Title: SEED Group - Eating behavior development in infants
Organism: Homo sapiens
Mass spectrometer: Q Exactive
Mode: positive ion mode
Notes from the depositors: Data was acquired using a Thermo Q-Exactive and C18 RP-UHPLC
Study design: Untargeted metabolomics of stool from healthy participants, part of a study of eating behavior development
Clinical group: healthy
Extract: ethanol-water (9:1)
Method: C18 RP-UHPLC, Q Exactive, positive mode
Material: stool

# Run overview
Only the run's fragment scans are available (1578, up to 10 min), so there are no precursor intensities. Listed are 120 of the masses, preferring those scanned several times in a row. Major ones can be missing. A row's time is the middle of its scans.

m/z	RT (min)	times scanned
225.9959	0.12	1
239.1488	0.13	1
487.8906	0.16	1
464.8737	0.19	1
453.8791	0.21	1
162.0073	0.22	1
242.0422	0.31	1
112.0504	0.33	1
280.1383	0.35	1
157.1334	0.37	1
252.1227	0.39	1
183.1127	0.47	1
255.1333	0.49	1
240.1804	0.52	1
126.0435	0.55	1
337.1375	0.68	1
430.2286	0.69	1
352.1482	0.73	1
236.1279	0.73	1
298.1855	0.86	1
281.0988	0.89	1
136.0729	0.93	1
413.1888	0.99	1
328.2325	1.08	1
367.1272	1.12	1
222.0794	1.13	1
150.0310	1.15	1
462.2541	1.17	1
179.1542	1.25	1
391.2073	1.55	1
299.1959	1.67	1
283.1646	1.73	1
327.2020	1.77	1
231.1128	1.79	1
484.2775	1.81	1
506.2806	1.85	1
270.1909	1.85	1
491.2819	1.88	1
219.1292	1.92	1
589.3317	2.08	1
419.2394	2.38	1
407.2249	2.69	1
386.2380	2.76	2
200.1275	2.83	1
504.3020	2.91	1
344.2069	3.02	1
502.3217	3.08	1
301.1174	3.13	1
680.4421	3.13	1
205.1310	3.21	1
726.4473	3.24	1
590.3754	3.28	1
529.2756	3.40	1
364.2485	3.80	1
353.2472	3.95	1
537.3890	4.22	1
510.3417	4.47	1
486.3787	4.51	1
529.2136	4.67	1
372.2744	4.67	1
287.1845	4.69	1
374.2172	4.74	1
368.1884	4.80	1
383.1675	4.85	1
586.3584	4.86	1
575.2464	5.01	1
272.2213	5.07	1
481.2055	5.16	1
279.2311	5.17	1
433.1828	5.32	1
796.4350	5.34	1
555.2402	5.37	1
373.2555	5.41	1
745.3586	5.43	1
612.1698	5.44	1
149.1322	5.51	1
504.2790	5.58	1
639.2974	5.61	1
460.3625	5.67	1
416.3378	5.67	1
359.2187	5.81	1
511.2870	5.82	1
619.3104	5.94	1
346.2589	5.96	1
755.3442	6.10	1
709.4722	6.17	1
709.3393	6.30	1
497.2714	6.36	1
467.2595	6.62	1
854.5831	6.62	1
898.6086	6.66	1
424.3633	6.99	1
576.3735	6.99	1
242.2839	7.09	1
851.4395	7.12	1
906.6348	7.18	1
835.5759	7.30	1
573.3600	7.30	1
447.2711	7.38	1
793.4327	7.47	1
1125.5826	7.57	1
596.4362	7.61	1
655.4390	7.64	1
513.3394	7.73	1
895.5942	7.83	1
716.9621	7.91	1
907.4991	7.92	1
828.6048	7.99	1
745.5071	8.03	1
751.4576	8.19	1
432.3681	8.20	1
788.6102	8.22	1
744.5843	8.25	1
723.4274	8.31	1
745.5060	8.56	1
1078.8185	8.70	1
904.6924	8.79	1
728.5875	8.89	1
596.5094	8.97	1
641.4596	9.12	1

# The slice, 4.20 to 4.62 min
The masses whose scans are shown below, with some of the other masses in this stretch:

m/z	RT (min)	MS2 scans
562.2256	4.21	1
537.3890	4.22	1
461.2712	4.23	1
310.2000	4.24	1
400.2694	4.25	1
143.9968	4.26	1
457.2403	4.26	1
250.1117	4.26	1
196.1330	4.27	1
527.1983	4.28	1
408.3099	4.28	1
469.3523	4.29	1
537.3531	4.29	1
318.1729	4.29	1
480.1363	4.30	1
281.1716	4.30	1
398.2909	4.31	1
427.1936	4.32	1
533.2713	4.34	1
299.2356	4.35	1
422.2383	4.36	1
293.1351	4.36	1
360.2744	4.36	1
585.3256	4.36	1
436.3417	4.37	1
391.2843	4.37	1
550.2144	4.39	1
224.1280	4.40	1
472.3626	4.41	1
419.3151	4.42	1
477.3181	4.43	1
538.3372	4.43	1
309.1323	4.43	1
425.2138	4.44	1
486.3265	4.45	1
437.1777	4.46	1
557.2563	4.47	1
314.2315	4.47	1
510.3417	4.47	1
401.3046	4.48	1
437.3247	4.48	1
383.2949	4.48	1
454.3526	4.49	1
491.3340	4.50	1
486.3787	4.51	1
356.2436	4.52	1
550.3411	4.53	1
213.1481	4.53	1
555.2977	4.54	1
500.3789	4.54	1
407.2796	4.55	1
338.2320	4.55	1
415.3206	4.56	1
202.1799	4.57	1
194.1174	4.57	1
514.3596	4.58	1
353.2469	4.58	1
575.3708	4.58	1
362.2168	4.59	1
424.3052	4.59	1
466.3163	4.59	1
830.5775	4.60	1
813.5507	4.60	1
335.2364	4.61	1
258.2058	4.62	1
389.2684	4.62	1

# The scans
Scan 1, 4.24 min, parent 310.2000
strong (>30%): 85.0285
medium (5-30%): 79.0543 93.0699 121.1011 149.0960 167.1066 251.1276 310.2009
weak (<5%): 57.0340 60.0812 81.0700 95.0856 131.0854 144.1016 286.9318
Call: acylcarnitine; CAR 10:3; C17H27NO4; [M+H]+.
Fragment ions: 57.0340 C3H5O+ | 60.0812 C3H10N+ | 79.0543 C6H7+ | 81.0700 C6H9+ | 85.0285 C4H5O2+ | 93.0699 C7H9+ | 121.1011 C9H13+ | 149.0960 C10H13O+ | 167.1066 C10H15O2+ | 251.1276 C14H19O4+ | 310.2009 C17H28NO4+ precursor

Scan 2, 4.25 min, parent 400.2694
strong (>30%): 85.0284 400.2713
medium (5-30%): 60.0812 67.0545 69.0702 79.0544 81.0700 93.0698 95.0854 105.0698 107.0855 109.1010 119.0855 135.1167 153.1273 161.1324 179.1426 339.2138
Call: CAR 14:2;O2, C21H37NO6, [M+H]+; acylcarnitine by its class-specific fragments.
Fragment ions: 60.0812 C3H10N+ | 67.0545 C5H7+ | 69.0702 C5H9+ | 79.0544 C6H7+ | 81.0700 C6H9+ | 85.0284 C4H5O2+ | 93.0698 C7H9+ | 95.0854 C7H11+ | 105.0698 C8H9+ | 107.0855 C8H11+ | 109.1010 C8H13+ | 119.0855 C9H11+ | 135.1167 C10H15+ | 153.1273 C10H17O+ | 161.1324 C12H17+ | 179.1426 C12H19O+ | 400.2713 C21H38NO6+ precursor

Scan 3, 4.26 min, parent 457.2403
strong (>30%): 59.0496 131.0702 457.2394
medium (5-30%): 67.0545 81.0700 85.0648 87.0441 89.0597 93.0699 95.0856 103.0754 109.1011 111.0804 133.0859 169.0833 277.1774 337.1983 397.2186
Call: Losses from the precursor: C2H4O2 to 397.2186, C6H12O6 to 277.1774. By mass alone: 131.0702 C6H11O3+, 111.0804 C7H11O+, 109.1011 C8H13+, 103.0754 C5H11O2+, 95.0856 C7H11+, 93.0699 C7H9+, 89.0597 C4H9O2+, 87.0441 C4H7O2+, 85.0648 C5H9O+, 81.0700 C6H9+, 67.0545 C5H7+, 59.0496 C3H7O+. Candidate ion formulas, none certain: C21H38NaO9+ 0.22. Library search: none.

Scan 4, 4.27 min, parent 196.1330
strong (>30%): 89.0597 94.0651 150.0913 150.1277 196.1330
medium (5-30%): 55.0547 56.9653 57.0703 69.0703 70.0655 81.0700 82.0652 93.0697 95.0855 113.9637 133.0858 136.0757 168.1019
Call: Ion formula C11H18NO2+; adduct and structure open.
Fragment ions: 55.0547 C4H7+ | 57.0703 C4H9+ | 69.0703 C5H9+ | 70.0655 C4H8N+ | 81.0700 C6H9+ | 82.0652 C5H8N+ | 93.0697 C7H9+ | 94.0651 C6H8N+ | 95.0855 C7H11+ | 136.0757 C8H10NO+ | 150.0913 C9H12NO+ | 150.1277 C10H16N+ | 168.1019 C9H14NO2+ | 196.1330 C11H18NO2+ precursor

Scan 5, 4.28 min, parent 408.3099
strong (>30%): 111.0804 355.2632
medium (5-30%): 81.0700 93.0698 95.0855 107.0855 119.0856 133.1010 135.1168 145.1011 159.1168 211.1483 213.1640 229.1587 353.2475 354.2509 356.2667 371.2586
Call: Likely formula C24H38O4 ([M+NH4]+, ion C24H42NO4+). Class: Steroids and steroid derivatives.
Possible structures for C24H38O4 [M+NH4]+ (probability): 0.46 Apocholic acid, CC(CCC(=O)O)C1CCC2=C3CCC4CC(O)CCC4(C)C3CC(O)C21C | 0.08 CC(CCC(=O)O)C1CCC2C3C(O)CC4=CCCCC4(C)C3CC(O)C12C | 0.46 not listed
Fragment ions: 81.0700 C6H9+ | 93.0698 C7H9+ | 95.0855 C7H11+ | 107.0855 C8H11+ | 111.0804 C7H11O+ | 119.0856 C9H11+ | 135.1168 C10H15+ | 145.1011 C11H13+ | 159.1168 C12H15+ | 211.1483 C16H19+ | 213.1640 C16H21+ | 355.2632 C24H35O2+

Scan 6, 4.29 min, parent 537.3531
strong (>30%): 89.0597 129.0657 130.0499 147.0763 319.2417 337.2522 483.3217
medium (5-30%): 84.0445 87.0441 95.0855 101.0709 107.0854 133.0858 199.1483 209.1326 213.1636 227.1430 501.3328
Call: Likely formula C29H48N2O7 ([M+H]+, ion C29H49N2O7+). Class: Steroids and steroid derivatives.
Possible structures for C29H48N2O7 [M+H]+ (probability): 0.22 Gln-CA, CC(CCC(=O)NC(CCC(N)=O)C(=O)O)C1CCC2C3C(O)CC4CC(O)CCC4(C)C3CC(O)C12C | 0.04 CC(CCC(=O)C(N)(CCC(N)=O)C(=O)O)C1CCC2C3C(O)CC4CC(O)CCC4(C)C3CC(O)C12C | 0.74 not listed
Fragment ions: 84.0445 C4H6NO+ | 87.0441 C4H7O2+ | 95.0855 C7H11+ | 101.0709 C4H9N2O+ | 107.0854 C8H11+ | 129.0657 C5H9N2O2+ | 130.0499 C5H8NO3+ | 147.0763 C5H11N2O3+ | 199.1483 C15H19+ | 209.1326 C16H17+ | 213.1636 C16H21+ | 227.1430 C16H19O+ | 483.3217 C29H43N2O4+ | 501.3328 C29H45N2O5+

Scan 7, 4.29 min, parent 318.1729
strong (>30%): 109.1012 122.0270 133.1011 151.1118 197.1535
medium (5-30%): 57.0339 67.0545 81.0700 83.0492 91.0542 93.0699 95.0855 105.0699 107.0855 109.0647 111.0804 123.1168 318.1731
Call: Likely formula C15H27NO4S ([M+H]+, ion C15H28NO4S+). Class: Carboxylic acids and derivatives.
Fragment ions: 57.0339 C3H5O+ | 67.0545 C5H7+ | 81.0700 C6H9+ | 83.0492 C5H7O+ | 91.0542 C7H7+ | 93.0699 C7H9+ | 95.0855 C7H11+ | 105.0699 C8H9+ | 107.0855 C8H11+ | 109.0647 C7H9O+ | 109.1012 C8H13+ | 111.0804 C7H11O+ | 122.0270 C3H8NO2S+ | 123.1168 C9H15+ | 151.1118 C10H15O+ | 197.1535 C12H21O2+ | 318.1731 C15H28NO4S+ precursor

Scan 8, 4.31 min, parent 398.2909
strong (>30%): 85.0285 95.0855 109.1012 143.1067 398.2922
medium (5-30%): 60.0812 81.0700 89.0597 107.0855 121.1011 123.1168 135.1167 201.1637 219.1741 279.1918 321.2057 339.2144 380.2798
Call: Lipid: CAR 15:2;O (C22H39NO5, [M+H]+). Only the carbons, unsaturation and extra oxygens of the chain are known.
Fragment ions: 60.0812 C3H10N+ | 81.0700 C6H9+ | 85.0285 C4H5O2+ | 95.0855 C7H11+ | 107.0855 C8H11+ | 109.1012 C8H13+ | 121.1011 C9H13+ | 123.1168 C9H15+ | 135.1167 C10H15+ | 143.1067 C8H15O2+ | 201.1637 C15H21+ | 219.1741 C15H23O+ | 321.2057 C19H29O4+ | 380.2798 C22H38NO4+ | 398.2922 C22H40NO5+ precursor

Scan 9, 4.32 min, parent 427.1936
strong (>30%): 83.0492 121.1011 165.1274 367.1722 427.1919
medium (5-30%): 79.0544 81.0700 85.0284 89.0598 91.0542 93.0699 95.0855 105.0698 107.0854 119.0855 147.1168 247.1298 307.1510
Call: Likely formula C19H32O9 ([M+Na]+, ion C19H32NaO9+). Class: Carboxylic acids and derivatives.
Fragment ions: 79.0544 C6H7+ | 81.0700 C6H9+ | 83.0492 C5H7O+ | 85.0284 C4H5O2+ | 89.0598 C4H9O2+ | 91.0542 C7H7+ | 93.0699 C7H9+ | 95.0855 C7H11+ | 105.0698 C8H9+ | 107.0854 C8H11+ | 119.0855 C9H11+ | 121.1011 C9H13+ | 147.1168 C11H15+ | 165.1274 C11H17O+ | 247.1298 C13H20NaO3+ | 307.1510 C15H24NaO5+ | 367.1722 C17H28NaO7+ | 427.1919 C19H32NaO9+ precursor

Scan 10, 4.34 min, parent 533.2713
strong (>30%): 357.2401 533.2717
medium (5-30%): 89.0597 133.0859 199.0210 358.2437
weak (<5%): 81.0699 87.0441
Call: Tentative composition C27H42NaO9+.
Fragment ions: 87.0441 C4H7O2+ | 89.0597 C4H9O2+ | 199.0210 C6H8NaO6+ | 357.2401 C21H34NaO3+ | 533.2717 C27H42NaO9+ precursor

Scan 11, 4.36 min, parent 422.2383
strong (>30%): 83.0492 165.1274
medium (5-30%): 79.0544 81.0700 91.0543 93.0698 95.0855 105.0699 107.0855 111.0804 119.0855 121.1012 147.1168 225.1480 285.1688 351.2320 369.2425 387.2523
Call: Appears at about the same time as scan 9, and together they fit one molecule, C19H32O9, as [M+Na]+ there and [M+NH4]+ here. The ion is then C19H36NO9+.
Fragment ions: 79.0544 C6H7+ | 81.0700 C6H9+ | 83.0492 C5H7O+ | 91.0543 C7H7+ | 93.0698 C7H9+ | 95.0855 C7H11+ | 105.0699 C8H9+ | 107.0855 C8H11+ | 111.0804 C7H11O+ | 119.0855 C9H11+ | 121.1012 C9H13+ | 147.1168 C11H15+ | 165.1274 C11H17O+ | 225.1480 C13H21O3+ | 285.1688 C15H25O5+

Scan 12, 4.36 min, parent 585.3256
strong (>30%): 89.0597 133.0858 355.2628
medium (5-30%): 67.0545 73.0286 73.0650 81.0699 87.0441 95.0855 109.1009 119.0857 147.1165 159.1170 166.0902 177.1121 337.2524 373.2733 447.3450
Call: Tentative composition C30H49O11+. This ion alone may not settle the call.
Fragment ions: 67.0545 C5H7+ | 73.0286 C3H5O2+ | 73.0650 C4H9O+ | 81.0699 C6H9+ | 87.0441 C4H7O2+ | 89.0597 C4H9O2+ | 95.0855 C7H11+ | 109.1009 C8H13+ | 119.0857 C9H11+ | 147.1165 C11H15+ | 159.1170 C12H15+ | 177.1121 C8H17O4+ | 355.2628 C24H35O2+ | 373.2733 C24H37O3+

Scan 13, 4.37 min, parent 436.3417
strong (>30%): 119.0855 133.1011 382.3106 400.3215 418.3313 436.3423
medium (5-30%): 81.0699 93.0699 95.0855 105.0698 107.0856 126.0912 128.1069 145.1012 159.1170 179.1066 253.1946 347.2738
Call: Likely formula C26H45NO4 ([M+H]+, ion C26H46NO4+).
Fragment ions: 81.0699 C6H9+ | 93.0699 C7H9+ | 95.0855 C7H11+ | 105.0698 C8H9+ | 107.0856 C8H11+ | 119.0855 C9H11+ | 126.0912 C7H12NO+ | 128.1069 C7H14NO+ | 145.1012 C11H13+ | 159.1170 C12H15+ | 179.1066 C11H15O2+ | 347.2738 C26H35+ | 382.3106 C26H40NO+ | 400.3215 C26H42NO2+ | 418.3313 C26H44NO3+ | 436.3423 C26H46NO4+ precursor

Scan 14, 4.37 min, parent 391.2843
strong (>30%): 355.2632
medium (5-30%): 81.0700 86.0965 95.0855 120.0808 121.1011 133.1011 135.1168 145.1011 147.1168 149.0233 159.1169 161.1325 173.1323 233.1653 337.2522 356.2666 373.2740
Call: Precursor ion composition C24H39O4+; no structure assigned.
Fragment ions: 81.0700 C6H9+ | 95.0855 C7H11+ | 121.1011 C9H13+ | 135.1168 C10H15+ | 145.1011 C11H13+ | 147.1168 C11H15+ | 149.0233 C8H5O3+ | 159.1169 C12H15+ | 161.1325 C12H17+ | 173.1323 C13H17+ | 337.2522 C24H33O+ | 355.2632 C24H35O2+ | 373.2740 C24H37O3+

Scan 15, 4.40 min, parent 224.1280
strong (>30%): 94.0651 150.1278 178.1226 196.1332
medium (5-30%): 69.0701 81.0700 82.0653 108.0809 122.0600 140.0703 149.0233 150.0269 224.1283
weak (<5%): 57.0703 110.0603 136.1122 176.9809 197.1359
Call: Ion formula C12H18NO3+; adduct and structure open.
Fragment ions: 57.0703 C4H9+ | 69.0701 C5H9+ | 81.0700 C6H9+ | 82.0653 C5H8N+ | 94.0651 C6H8N+ | 108.0809 C7H10N+ | 110.0603 C6H8NO+ | 122.0600 C7H8NO+ | 136.1122 C9H14N+ | 140.0703 C7H10NO2+ | 150.1278 C10H16N+ | 178.1226 C11H16NO+ | 196.1332 C11H18NO2+ | 224.1283 C12H18NO3+ precursor

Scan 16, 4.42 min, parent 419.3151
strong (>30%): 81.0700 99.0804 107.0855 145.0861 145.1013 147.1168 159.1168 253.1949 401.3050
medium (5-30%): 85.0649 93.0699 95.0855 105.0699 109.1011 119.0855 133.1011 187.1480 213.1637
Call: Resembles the [M+H-H2O]+ spectrum of Deoxycholic acid (CC(CCC(=O)O)C1CCC2C3CCC4CC(O)CCC4(C)C3CC(O)C12C, m/z 375.2894); the precursor differs by +C2H4O. Ion formula C26H43O4+. Treat the relationship as a lead only.
Fragment ions: 81.0700 C6H9+ | 85.0649 C5H9O+ | 93.0699 C7H9+ | 95.0855 C7H11+ | 99.0804 C6H11O+ | 105.0699 C8H9+ | 107.0855 C8H11+ | 109.1011 C8H13+ | 119.0855 C9H11+ | 145.1013 C11H13+ | 147.1168 C11H15+ | 159.1168 C12H15+ | 187.1480 C14H19+ | 401.3050 C26H41O3+

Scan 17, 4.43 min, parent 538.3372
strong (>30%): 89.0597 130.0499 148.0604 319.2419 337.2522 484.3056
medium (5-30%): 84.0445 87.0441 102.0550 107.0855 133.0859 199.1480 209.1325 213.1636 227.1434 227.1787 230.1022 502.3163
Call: Glu-CA, C29H47NO8, [M+H]+, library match (level 2). SMILES CC(CCC(=O)NC(CCC(=O)O)C(=O)O)C1CCC2C3C(O)CC4CC(O)CCC4(C)C3CC(O)C12C Alternative with the same formula: Glu-aMCA (CC(CCC(=O)NC(CCC(=O)O)C(=O)O)C1CCC2C3C(O)C(O)C4CC(O)CCC4(C)C3CCC12C).
Fragment ions: 84.0445 C4H6NO+ | 102.0550 C4H8NO2+ | 107.0855 C8H11+ | 130.0499 C5H8NO3+ | 148.0604 C5H10NO4+ | 199.1480 C15H19+ | 209.1325 C16H17+ | 213.1636 C16H21+ | 227.1434 C16H19O+ | 227.1787 C17H23+ | 230.1022 C10H16NO5+ | 484.3056 C29H42NO5+ | 502.3163 C29H44NO6+

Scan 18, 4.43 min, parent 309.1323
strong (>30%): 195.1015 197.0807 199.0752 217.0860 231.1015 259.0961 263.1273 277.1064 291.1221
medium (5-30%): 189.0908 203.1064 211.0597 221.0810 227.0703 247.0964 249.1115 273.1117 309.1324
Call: Likely formula C16H20O6 ([M+H]+, ion C16H21O6+). Class: Prenol lipids.
Fragment ions: 189.0908 C12H13O2+ | 195.1015 C11H15O3+ | 197.0807 C10H13O4+ | 199.0752 C13H11O2+ | 203.1064 C13H15O2+ | 211.0597 C10H11O5+ | 217.0860 C13H13O3+ | 221.0810 C12H13O4+ | 227.0703 C14H11O3+ | 231.1015 C14H15O3+ | 247.0964 C14H15O4+ | 249.1115 C14H17O4+ | 259.0961 C15H15O4+ | 263.1273 C15H19O4+ | 273.1117 C16H17O4+ | 277.1064 C15H17O5+ | 291.1221 C16H19O5+ | 309.1324 C16H21O6+ precursor

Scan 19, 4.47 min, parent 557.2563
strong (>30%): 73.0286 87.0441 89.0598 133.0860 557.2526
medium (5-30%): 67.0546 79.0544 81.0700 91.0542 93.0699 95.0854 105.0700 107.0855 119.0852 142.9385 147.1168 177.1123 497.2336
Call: By mass alone: 147.1168 C11H15+, 119.0852 C9H11+, 107.0855 C8H11+, 105.0700 C8H9+, 95.0854 C7H11+, 93.0699 C7H9+, 91.0542 C7H7+, 89.0598 C4H9O2+, 87.0441 C4H7O2+, 81.0700 C6H9+, 79.0544 C6H7+, 73.0286 C3H5O2+, 67.0546 C5H7+. Candidate ion formulas, none certain: C25H42NaO12+ 0.31; C31H41O7S+ 0.09. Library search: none.

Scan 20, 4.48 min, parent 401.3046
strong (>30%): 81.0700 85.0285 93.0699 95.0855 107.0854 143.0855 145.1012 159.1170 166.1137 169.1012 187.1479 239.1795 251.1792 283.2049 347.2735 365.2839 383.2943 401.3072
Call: Ion formula C26H41O3+; adduct and structure open. Class: Steroids and steroid derivatives.
Fragment ions: 81.0700 C6H9+ | 85.0285 C4H5O2+ | 93.0699 C7H9+ | 95.0855 C7H11+ | 107.0854 C8H11+ | 143.0855 C11H11+ | 145.1012 C11H13+ | 159.1170 C12H15+ | 169.1012 C13H13+ | 187.1479 C14H19+ | 239.1795 C18H23+ | 283.2049 C20H27O+ | 347.2735 C26H35+ | 365.2839 C26H37O+ | 383.2943 C26H39O2+ | 401.3072 C26H41O3+ precursor

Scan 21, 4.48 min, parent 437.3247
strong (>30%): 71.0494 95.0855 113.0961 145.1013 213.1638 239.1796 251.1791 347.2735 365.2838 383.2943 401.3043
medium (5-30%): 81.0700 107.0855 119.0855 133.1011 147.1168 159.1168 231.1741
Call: Likely formula C26H44O5 ([M+H]+, ion C26H45O5+). Class: Steroids and steroid derivatives.
Fragment ions: 71.0494 C4H7O+ | 81.0700 C6H9+ | 95.0855 C7H11+ | 107.0855 C8H11+ | 113.0961 C7H13O+ | 119.0855 C9H11+ | 145.1013 C11H13+ | 147.1168 C11H15+ | 159.1168 C12H15+ | 213.1638 C16H21+ | 231.1741 C16H23O+ | 239.1796 C18H23+ | 347.2735 C26H35+ | 365.2838 C26H37O+ | 383.2943 C26H39O2+ | 401.3043 C26H41O3+

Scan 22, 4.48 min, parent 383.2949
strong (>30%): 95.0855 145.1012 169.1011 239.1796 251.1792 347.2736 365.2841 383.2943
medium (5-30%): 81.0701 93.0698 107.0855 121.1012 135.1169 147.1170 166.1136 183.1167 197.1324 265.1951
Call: Level 4: C26H39O2+.
Fragment ions: 81.0701 C6H9+ | 93.0698 C7H9+ | 95.0855 C7H11+ | 107.0855 C8H11+ | 121.1012 C9H13+ | 135.1169 C10H15+ | 145.1012 C11H13+ | 147.1170 C11H15+ | 169.1011 C13H13+ | 183.1167 C14H15+ | 197.1324 C15H17+ | 239.1796 C18H23+ | 251.1792 C19H23+ | 265.1951 C20H25+ | 347.2736 C26H35+ | 365.2841 C26H37O+ | 383.2943 C26H39O2+ precursor

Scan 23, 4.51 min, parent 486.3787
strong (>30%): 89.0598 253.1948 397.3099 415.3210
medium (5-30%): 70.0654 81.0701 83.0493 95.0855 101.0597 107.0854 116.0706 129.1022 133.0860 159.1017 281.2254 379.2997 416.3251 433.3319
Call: Ion formula C27H52NO6+; adduct and structure open.
Fragment ions: 81.0701 C6H9+ | 83.0493 C5H7O+ | 95.0855 C7H11+ | 101.0597 C5H9O2+ | 107.0854 C8H11+ | 159.1017 C8H15O3+ | 253.1948 C19H25+ | 397.3099 C27H41O2+ | 415.3210 C27H43O3+ | 433.3319 C27H45O4+

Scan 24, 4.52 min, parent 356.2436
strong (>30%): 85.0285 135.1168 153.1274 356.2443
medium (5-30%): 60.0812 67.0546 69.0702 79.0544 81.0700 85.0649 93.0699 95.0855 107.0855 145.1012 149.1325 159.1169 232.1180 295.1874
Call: Level 3: CAR 12:2;O | C19H33NO5 | [M+H]+. The places of the oxygens and of any double bond are not determined.
Fragment ions: 60.0812 C3H10N+ | 67.0546 C5H7+ | 69.0702 C5H9+ | 79.0544 C6H7+ | 81.0700 C6H9+ | 85.0285 C4H5O2+ | 85.0649 C5H9O+ | 93.0699 C7H9+ | 95.0855 C7H11+ | 107.0855 C8H11+ | 135.1168 C10H15+ | 145.1012 C11H13+ | 149.1325 C11H17+ | 153.1274 C10H17O+ | 159.1169 C12H15+ | 232.1180 C10H18NO5+ | 356.2443 C19H34NO5+ precursor

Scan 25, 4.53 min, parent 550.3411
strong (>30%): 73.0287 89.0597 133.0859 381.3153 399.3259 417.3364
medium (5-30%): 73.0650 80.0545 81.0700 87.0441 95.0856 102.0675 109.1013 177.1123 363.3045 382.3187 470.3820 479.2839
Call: Tentatively CC(COS(=O)(=O)O)C(O)CCC(C)C1CCC2C3C(O)CC4CC(O)CCC4(C)C3CC(O)C12C or a related isomer (C27H48O8S, [M+NH4]+). Class: Steroids and steroid derivatives.
Fragment ions: 73.0287 C3H5O2+ | 73.0650 C4H9O+ | 81.0700 C6H9+ | 87.0441 C4H7O2+ | 95.0856 C7H11+ | 109.1013 C8H13+ | 470.3820 C27H52NO5+ | 479.2839 C27H43O5S+

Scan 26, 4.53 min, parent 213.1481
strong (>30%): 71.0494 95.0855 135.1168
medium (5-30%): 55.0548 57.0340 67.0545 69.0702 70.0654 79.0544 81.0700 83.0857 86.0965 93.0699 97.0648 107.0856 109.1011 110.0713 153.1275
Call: Losses from the precursor: C2H4O2 to 153.1275. By mass alone: 153.1275 C10H17O+, 135.1168 C10H15+, 109.1011 C8H13+, 107.0856 C8H11+, 97.0648 C6H9O+, 95.0855 C7H11+, 93.0699 C7H9+, 83.0857 C6H11+, 81.0700 C6H9+, 79.0544 C6H7+, 71.0494 C4H7O+, 69.0702 C5H9+, 67.0545 C5H7+, 57.0340 C3H5O+, 55.0548 C4H7+. No formula scored well. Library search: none.

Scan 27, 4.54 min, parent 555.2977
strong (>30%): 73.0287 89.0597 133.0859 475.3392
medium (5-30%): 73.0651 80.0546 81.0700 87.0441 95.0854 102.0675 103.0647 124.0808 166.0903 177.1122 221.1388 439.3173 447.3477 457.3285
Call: Comes out with scan 25, and together they fit one molecule, C27H48O8S, as [M+NH4]+ there and [M+Na]+ here. That would make the ion C27H48NaO8S+.
Fragment ions: 73.0287 C3H5O2+ | 73.0651 C4H9O+ | 81.0700 C6H9+ | 87.0441 C4H7O2+ | 95.0854 C7H11+ | 457.3285 C27H46NaO4+ | 475.3392 C27H48NaO5+

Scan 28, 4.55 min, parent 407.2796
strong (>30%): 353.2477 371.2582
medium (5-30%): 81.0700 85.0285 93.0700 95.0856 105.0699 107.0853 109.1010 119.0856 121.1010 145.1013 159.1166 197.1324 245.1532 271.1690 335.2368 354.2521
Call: Ion formula C24H39O5+; adduct and structure open. Class: Steroids and steroid derivatives.
Fragment ions: 81.0700 C6H9+ | 85.0285 C4H5O2+ | 93.0700 C7H9+ | 95.0856 C7H11+ | 105.0699 C8H9+ | 107.0853 C8H11+ | 109.1010 C8H13+ | 119.0856 C9H11+ | 121.1010 C9H13+ | 145.1013 C11H13+ | 159.1166 C12H15+ | 197.1324 C15H17+ | 245.1532 C16H21O2+ | 335.2368 C24H31O+ | 353.2477 C24H33O2+ | 371.2582 C24H35O3+

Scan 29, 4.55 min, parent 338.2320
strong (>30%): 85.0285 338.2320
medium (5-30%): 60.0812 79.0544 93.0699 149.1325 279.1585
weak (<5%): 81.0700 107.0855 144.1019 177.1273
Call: Comes out with scan 24, and together they fit one molecule, C19H33NO5, as [M+H]+ there and [M+H-H2O]+ here. Without that clue: acylcarnitine; CAR 12:3; C19H31NO4; [M+H]+. Double-bond position and branching are not determined.
Fragment ions: 60.0812 C3H10N+ | 79.0544 C6H7+ | 81.0700 C6H9+ | 85.0285 C4H5O2+ | 93.0699 C7H9+ | 149.1325 C11H17+ | 279.1585 C16H23O4+ | 338.2320 C19H32NO4+ precursor

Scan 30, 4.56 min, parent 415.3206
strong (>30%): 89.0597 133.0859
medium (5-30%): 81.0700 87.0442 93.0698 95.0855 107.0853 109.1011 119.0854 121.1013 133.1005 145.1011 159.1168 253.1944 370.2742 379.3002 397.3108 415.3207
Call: Ion formula C27H43O3+; adduct and structure open. Class: Steroids and steroid derivatives.
Fragment ions: 81.0700 C6H9+ | 87.0442 C4H7O2+ | 93.0698 C7H9+ | 95.0855 C7H11+ | 107.0853 C8H11+ | 109.1011 C8H13+ | 119.0854 C9H11+ | 121.1013 C9H13+ | 145.1011 C11H13+ | 159.1168 C12H15+ | 253.1944 C19H25+ | 379.3002 C27H39O+ | 397.3108 C27H41O2+ | 415.3207 C27H43O3+ precursor

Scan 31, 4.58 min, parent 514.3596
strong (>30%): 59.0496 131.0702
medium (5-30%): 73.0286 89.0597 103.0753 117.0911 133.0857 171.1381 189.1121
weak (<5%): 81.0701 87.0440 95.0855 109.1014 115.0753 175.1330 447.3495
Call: Likely formula C24H48O10 ([M+NH4]+, ion C24H52NO10+).
Possible structures for C24H48O10 [M+NH4]+ (probability): 0.06 CC(O)COC(C)COC(C)COC(C)C(=O)OC(C)COC(C)COC(C)COC(C)CO | 0.05 CC(O)COC(C)COC(C)COC(C)COC(C)COC(C)COC(C)COC(C)C(=O)O (in silico) | 0.04 CC(O)COC(C)COC(C)COC(C)COC(C)COC(C)COC(C)COCCC(=O)O | 0.85 not listed
Fragment ions: 59.0496 C3H7O+ | 73.0286 C3H5O2+ | 81.0701 C6H9+ | 87.0440 C4H7O2+ | 89.0597 C4H9O2+ | 103.0753 C5H11O2+ | 109.1014 C8H13+ | 115.0753 C6H11O2+ | 117.0911 C6H13O2+ | 131.0702 C6H11O3+ | 171.1381 C10H19O2+ | 189.1121 C9H17O4+

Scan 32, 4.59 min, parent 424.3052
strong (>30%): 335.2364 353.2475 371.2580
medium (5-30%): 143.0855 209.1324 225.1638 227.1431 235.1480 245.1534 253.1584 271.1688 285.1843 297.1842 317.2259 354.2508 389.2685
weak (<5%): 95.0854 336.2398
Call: [M+NH4]+ of C24H38O5; best candidate, uncertain: 7-Ketodeoxycholic acid, CC(CCC(=O)O)C1CCC2C3C(=O)CC4CC(O)CCC4(C)C3CC(O)C12C. Class: Steroids and steroid derivatives.
Possible structures for C24H38O5 [M+NH4]+ (probability): 0.67 7-Ketodeoxycholic acid, CC(CCC(=O)O)C1CCC2C3C(=O)CC4CC(O)CCC4(C)C3CC(O)C12C | 0.33 not listed
Fragment ions: 95.0854 C7H11+ | 143.0855 C11H11+ | 209.1324 C16H17+ | 225.1638 C17H21+ | 227.1431 C16H19O+ | 335.2364 C24H31O+ | 353.2475 C24H33O2+ | 371.2580 C24H35O3+ | 389.2685 C24H37O4+

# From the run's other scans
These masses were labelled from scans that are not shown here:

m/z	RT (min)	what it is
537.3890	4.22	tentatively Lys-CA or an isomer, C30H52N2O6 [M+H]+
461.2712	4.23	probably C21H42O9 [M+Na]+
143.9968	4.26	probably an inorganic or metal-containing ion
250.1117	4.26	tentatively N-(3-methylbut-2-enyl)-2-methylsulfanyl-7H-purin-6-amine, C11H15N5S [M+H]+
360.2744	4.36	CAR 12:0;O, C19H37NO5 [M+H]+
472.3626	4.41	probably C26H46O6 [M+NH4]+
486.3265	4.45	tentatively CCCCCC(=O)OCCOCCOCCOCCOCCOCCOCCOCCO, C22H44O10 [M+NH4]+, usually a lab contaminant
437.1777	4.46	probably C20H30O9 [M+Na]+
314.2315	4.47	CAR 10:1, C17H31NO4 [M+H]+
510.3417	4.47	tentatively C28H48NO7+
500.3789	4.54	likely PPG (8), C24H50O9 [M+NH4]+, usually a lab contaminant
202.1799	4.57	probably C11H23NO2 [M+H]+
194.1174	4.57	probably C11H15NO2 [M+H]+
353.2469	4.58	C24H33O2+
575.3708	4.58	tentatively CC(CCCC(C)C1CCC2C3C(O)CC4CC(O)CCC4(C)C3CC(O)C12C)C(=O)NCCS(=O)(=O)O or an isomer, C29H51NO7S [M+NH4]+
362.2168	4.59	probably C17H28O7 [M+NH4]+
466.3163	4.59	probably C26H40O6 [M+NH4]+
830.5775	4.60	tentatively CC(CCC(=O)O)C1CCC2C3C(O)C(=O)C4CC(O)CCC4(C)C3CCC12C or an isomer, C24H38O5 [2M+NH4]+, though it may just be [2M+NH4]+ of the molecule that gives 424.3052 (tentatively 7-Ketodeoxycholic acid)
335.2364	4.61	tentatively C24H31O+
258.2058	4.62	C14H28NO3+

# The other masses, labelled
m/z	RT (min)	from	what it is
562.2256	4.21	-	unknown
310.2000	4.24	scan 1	CAR 10:3, C17H27NO4 [M+H]+
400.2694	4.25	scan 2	CAR 14:2;O2, C21H37NO6 [M+H]+
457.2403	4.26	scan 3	unknown
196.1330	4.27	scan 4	C11H18NO2+
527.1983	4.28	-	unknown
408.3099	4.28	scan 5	probably C24H38O4 [M+NH4]+
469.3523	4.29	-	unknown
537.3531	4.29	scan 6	probably C29H48N2O7 [M+H]+
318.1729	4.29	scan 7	probably C15H27NO4S [M+H]+
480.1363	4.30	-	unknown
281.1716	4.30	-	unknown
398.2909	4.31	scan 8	CAR 15:2;O, C22H39NO5 [M+H]+
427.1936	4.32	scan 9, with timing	probably [M+Na]+ of the molecule that gives 422.2383 (C19H32O9)
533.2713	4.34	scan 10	tentatively C27H42NaO9+
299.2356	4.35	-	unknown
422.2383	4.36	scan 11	probably C19H32O9 [M+NH4]+
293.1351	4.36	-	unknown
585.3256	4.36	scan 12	tentatively C30H49O11+
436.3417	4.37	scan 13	probably C26H45NO4 [M+H]+
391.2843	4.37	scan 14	C24H39O4+
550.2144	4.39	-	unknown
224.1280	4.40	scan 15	C12H18NO3+
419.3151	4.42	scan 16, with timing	probably [M+H-2H2O]+ of the molecule that gives 472.3626 (C26H46O6)
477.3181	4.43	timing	probably [M+Na]+ of the molecule that gives 472.3626 (C26H46O6)
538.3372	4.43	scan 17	putatively Glu-CA or an isomer, C29H47NO8 [M+H]+
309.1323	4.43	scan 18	probably C16H20O6 [M+H]+
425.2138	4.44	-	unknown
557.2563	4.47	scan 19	unknown
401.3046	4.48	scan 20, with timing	probably [M+H-2H2O]+ of the molecule that gives 437.3247 (C26H44O5)
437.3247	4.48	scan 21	probably C26H44O5 [M+H]+
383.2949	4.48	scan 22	C26H39O2+
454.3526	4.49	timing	probably [M+NH4]+ of the molecule that gives 437.3247 (C26H44O5)
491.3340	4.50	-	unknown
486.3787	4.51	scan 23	C27H52NO6+
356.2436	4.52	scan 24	CAR 12:2;O, C19H33NO5 [M+H]+
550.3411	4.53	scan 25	tentatively CC(COS(=O)(=O)O)C(O)CCC(C)C1CCC2C3C(O)CC4CC(O)CCC4(C)C3CC(O)C12C or an isomer, C27H48O8S [M+NH4]+
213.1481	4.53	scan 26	unknown
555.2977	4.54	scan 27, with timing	probably [M+Na]+ of the molecule that gives 550.3411 (C27H48O8S)
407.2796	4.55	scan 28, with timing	probably [M+H]+ of the molecule that gives 424.3052 (tentatively 7-Ketodeoxycholic acid)
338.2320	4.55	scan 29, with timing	CAR 12:3, C19H31NO4 [M+H]+, though it may just be [M+H-H2O]+ of the molecule that gives 356.2436 (CAR 12:2;O)
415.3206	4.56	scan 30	C27H43O3+
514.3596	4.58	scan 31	probably C24H48O10 [M+NH4]+
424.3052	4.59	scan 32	tentatively 7-Ketodeoxycholic acid, C24H38O5 [M+NH4]+
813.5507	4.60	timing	probably [2M+H]+ of the molecule that gives 424.3052 (tentatively 7-Ketodeoxycholic acid)
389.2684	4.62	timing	probably [M+H-H2O]+ of the molecule that gives 424.3052 (tentatively 7-Ketodeoxycholic acid)

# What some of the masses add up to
- At 4.36 min, 2 masses probably come from one molecule, C19H32O9: 422.2383 [M+NH4]+ and 427.1936 [M+Na]+.
- At 4.41 min, 3 masses probably come from one molecule, C26H46O6: 472.3626 [M+NH4]+, 477.3181 [M+Na]+ and 419.3151 [M+H-2H2O]+.
- At 4.48 min, 3 masses probably come from one molecule, C26H44O5: 437.3247 [M+H]+, 454.3526 [M+NH4]+ and 401.3046 [M+H-2H2O]+.
- At 4.53 min, 2 masses probably come from one molecule, tentatively CC(COS(=O)(=O)O)C(O)CCC(C)C1CCC2C3C(O)CC4CC(O)CCC4(C)C3CC(O)C12C or an isomer (C27H48O8S): 550.3411 [M+NH4]+ and 555.2977 [M+Na]+.
- At 4.59 min, 4 masses probably come from one molecule, tentatively 7-Ketodeoxycholic acid (C24H38O5): 424.3052 [M+NH4]+, 407.2796 [M+H]+, 389.2684 [M+H-H2O]+ and 813.5507 [2M+H]+.